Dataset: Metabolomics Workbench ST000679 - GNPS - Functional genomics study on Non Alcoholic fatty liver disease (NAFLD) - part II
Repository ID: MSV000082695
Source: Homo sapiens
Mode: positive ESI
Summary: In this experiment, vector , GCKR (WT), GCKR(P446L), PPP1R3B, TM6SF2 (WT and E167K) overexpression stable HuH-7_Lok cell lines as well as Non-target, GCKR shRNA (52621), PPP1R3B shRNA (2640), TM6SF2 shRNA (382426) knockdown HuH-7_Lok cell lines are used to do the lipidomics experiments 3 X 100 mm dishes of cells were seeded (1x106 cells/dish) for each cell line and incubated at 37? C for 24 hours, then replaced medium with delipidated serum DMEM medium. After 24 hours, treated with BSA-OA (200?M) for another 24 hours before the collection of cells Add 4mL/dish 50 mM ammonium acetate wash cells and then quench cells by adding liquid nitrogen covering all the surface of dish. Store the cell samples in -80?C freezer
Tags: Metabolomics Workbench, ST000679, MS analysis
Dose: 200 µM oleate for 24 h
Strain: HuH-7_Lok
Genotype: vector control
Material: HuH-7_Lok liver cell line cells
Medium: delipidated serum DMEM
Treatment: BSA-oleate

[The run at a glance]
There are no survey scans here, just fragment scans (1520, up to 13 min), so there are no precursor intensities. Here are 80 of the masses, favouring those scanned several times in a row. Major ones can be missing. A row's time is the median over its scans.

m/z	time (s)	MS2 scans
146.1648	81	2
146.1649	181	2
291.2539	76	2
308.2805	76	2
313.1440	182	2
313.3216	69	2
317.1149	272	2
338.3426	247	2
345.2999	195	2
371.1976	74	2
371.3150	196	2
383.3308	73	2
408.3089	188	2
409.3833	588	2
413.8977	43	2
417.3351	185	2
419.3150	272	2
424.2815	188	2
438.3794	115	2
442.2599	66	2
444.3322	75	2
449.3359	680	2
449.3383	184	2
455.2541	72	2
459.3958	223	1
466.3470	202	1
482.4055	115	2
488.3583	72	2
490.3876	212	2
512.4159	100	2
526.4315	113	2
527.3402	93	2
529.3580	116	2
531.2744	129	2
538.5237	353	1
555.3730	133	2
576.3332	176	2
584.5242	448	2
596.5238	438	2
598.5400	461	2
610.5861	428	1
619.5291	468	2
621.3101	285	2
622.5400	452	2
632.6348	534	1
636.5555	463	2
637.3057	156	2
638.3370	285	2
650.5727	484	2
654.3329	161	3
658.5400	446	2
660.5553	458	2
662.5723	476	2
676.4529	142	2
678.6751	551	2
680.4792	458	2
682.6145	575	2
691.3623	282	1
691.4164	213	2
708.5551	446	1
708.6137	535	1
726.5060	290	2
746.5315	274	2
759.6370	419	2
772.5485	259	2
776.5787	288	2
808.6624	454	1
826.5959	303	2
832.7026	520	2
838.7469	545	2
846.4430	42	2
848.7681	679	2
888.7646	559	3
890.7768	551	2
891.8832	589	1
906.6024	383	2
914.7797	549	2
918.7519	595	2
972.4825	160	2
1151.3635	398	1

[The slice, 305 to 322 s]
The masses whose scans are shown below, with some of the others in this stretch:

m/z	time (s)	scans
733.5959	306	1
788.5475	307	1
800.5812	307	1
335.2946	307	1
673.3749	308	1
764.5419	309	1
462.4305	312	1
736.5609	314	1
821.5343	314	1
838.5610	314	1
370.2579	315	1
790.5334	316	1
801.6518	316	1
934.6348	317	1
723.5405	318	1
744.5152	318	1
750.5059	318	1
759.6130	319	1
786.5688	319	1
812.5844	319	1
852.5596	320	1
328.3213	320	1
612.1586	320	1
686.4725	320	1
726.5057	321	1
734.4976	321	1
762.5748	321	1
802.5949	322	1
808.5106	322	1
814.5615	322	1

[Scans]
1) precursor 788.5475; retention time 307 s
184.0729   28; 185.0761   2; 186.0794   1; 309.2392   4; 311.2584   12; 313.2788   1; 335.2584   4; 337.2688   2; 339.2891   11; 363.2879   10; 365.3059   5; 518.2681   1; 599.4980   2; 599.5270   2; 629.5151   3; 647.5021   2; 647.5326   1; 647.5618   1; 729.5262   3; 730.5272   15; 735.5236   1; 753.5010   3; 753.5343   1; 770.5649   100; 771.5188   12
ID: Tentative composition C42H79NO10P+. This scan alone may not settle the call.

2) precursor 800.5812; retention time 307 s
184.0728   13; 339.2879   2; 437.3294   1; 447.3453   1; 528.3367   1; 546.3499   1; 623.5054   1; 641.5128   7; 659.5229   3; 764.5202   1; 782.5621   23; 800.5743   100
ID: Tentative composition C44H83NO9P+.

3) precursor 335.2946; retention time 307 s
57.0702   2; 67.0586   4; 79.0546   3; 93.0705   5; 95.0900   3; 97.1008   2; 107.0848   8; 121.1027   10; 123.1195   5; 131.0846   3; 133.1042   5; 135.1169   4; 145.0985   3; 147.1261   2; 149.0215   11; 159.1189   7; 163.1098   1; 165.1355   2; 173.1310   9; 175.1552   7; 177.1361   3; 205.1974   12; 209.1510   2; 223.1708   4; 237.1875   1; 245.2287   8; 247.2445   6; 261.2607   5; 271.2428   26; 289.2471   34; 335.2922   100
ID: Tentative composition C22H39O2+. This scan alone may not settle the call.

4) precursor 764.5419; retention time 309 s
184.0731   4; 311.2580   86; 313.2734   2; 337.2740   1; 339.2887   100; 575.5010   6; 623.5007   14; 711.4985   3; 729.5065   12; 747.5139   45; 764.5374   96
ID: Neutral losses: NH3 to 747.5139, H2O + NH3 to 729.5065. Formula: undetermined. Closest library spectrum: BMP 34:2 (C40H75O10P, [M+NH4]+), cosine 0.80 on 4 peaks; too weak to name it.

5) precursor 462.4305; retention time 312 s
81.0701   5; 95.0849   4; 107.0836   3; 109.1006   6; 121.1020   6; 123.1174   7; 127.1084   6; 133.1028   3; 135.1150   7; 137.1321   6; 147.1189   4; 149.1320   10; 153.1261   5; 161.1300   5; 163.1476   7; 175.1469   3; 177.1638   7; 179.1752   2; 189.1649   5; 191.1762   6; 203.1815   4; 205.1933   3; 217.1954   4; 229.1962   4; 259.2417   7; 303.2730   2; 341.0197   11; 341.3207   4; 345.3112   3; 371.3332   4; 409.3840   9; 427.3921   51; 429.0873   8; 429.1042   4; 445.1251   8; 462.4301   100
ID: Ion C30H56NO2+, likely [M+NH4]+ of C30H52O2; structure open.
Assigned peaks:
m/z 462.4301 C30H56NO2+ (precursor)
m/z 427.3921 C30H51O+
m/z 409.3840 C30H49+
m/z 259.2417 C19H31+
m/z 229.1962 C17H25+
m/z 217.1954 C16H25+
m/z 189.1649 C14H21+
m/z 177.1638 C13H21+
m/z 163.1476 C12H19+
m/z 149.1320 C11H17+
m/z 137.1321 C10H17+
m/z 123.1174 C9H15+
m/z 121.1020 C9H13+
m/z 109.1006 C8H13+
m/z 95.0849 C7H11+
m/z 81.0701 C6H9+

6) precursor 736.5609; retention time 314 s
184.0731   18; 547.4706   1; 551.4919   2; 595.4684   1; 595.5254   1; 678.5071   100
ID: Tentative composition C44H71N7NaO+. This scan alone may not settle the call.
Assigned peaks:
m/z 678.5071 C42H65N5NaO+

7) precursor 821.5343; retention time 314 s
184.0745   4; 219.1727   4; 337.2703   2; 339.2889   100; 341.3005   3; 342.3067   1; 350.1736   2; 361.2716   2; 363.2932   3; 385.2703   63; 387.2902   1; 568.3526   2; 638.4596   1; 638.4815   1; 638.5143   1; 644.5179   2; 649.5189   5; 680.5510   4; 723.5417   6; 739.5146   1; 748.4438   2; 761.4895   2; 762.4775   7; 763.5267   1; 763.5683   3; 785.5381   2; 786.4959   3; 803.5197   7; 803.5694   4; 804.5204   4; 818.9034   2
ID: Tentative composition C46H78O10P+.
Assigned peaks:
m/z 803.5197 C46H76O9P+
m/z 385.2703 C18H42O6P+
m/z 339.2889 C21H39O3+

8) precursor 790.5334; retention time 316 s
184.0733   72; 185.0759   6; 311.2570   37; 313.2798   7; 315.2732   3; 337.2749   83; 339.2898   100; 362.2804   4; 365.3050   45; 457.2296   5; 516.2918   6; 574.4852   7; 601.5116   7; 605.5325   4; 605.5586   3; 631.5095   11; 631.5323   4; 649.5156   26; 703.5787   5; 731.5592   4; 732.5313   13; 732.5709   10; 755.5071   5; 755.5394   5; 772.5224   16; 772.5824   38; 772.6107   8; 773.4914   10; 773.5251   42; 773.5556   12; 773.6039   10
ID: Level 4: C45H77NO8P+.
Assigned peaks:
m/z 772.5224 C45H75NO7P+
m/z 732.5313 C43H75NO6P+
m/z 574.4852 C36H64NO4+
m/z 365.3050 C23H41O3+
m/z 362.2804 C19H41NO3P+
m/z 339.2898 C21H39O3+
m/z 337.2749 C21H37O3+
m/z 311.2570 C19H35O3+
m/z 184.0733 C5H15NO4P+

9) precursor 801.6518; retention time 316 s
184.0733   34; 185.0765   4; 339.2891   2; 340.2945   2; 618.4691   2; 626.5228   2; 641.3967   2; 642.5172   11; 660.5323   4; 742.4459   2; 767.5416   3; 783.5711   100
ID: Tentative composition C45H90N2O7P+.

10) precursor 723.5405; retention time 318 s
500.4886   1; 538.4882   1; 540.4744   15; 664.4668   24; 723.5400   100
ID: A weak lead: SM 34:2;O2, C39H77N2O6P, [M+Na]+.
Assigned peaks:
m/z 723.5400 C39H77N2NaO6P+ (precursor)
m/z 664.4668 C36H68NNaO6P+

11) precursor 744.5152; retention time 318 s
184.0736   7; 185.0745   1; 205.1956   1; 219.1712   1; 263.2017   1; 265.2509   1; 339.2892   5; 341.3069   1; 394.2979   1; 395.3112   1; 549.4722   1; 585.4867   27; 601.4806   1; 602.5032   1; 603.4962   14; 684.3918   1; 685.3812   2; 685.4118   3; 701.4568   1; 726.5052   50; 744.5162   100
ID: Tentative composition C38H76NNaO9P+. This ion alone may not settle the call.
Assigned peaks:
m/z 744.5162 C38H76NNaO9P+ (precursor)
m/z 726.5052 C38H74NNaO8P+
m/z 603.4962 C36H68NaO5+
m/z 339.2892 C21H39O3+

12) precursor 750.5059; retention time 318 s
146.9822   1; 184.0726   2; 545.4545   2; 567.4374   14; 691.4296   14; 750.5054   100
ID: Ion C40H74NNaO8P+, likely [M+Na]+ of C40H74NO8P; structure open.
Assigned peaks:
m/z 750.5054 C40H74NNaO8P+ (precursor)
m/z 691.4296 C37H65NaO8P+
m/z 146.9822 C2H5NaO4P+

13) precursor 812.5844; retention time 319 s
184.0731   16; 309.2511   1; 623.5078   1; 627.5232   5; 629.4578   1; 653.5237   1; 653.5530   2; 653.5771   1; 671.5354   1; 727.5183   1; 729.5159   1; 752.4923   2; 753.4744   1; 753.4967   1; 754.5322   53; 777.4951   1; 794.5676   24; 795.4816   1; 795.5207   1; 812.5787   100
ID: Tentative composition C45H83NO9P+. This scan alone may not settle the call.

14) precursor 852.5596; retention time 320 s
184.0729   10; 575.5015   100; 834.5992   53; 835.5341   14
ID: Ion C43H83NO13P+, likely [M+NH4]+ of C43H79O13P; structure open. Likely class: Glycerophospholipids.
Assigned peaks:
m/z 835.5341 C43H80O13P+
m/z 575.5015 C37H67O4+
m/z 184.0729 C5H15NO4P+

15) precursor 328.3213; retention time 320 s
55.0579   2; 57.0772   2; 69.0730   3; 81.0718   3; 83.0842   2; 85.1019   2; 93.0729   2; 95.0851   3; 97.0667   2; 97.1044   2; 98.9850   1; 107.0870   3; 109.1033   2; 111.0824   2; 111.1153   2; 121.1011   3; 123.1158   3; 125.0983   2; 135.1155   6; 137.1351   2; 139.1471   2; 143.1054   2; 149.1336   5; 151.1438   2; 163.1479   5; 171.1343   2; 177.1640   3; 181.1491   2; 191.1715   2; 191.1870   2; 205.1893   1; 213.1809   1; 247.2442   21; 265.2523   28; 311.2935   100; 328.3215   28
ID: The ion is C20H42NO2+. This ion alone may not settle the call.
Assigned peaks:
m/z 328.3215 C20H42NO2+ (precursor)
m/z 311.2935 C20H39O2+
m/z 265.2523 C18H33O+
m/z 163.1479 C12H19+

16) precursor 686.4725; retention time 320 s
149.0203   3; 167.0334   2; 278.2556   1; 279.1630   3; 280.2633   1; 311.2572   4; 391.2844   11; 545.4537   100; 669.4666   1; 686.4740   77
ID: Fragments are those of a phosphatidylethanolamine. Mass fits PE 32:3, C37H68NO8P, as [M+H]+. Sum composition; the individual chains are not resolved.
Assigned peaks:
m/z 686.4740 C37H69NO8P+ (precursor)
m/z 545.4537 C35H61O4+
m/z 391.2844 C24H39O4+

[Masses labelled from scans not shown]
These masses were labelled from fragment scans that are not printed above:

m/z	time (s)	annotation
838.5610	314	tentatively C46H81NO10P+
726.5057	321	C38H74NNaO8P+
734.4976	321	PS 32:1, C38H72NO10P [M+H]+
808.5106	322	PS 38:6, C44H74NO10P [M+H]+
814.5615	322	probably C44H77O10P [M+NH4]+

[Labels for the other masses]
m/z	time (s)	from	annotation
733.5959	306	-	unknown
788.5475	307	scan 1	tentatively C42H79NO10P+
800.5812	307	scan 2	tentatively C44H83NO9P+
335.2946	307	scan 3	tentatively C22H39O2+
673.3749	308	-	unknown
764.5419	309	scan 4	unknown
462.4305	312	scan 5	probably C30H52O2 [M+NH4]+
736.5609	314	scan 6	tentatively C44H71N7NaO+
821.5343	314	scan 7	tentatively C46H78O10P+
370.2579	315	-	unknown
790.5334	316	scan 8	C45H77NO8P+
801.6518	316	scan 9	tentatively C45H90N2O7P+
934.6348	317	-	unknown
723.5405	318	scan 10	tentatively SM 34:2;O2, C39H77N2O6P [M+Na]+
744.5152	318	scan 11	tentatively C38H76NNaO9P+
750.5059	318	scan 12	probably C40H74NO8P [M+Na]+
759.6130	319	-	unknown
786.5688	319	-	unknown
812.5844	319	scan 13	tentatively C45H83NO9P+
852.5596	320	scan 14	probably C43H79O13P [M+NH4]+
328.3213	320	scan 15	probably C20H42NO2+
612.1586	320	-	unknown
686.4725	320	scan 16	PE 32:3, C37H68NO8P [M+H]+
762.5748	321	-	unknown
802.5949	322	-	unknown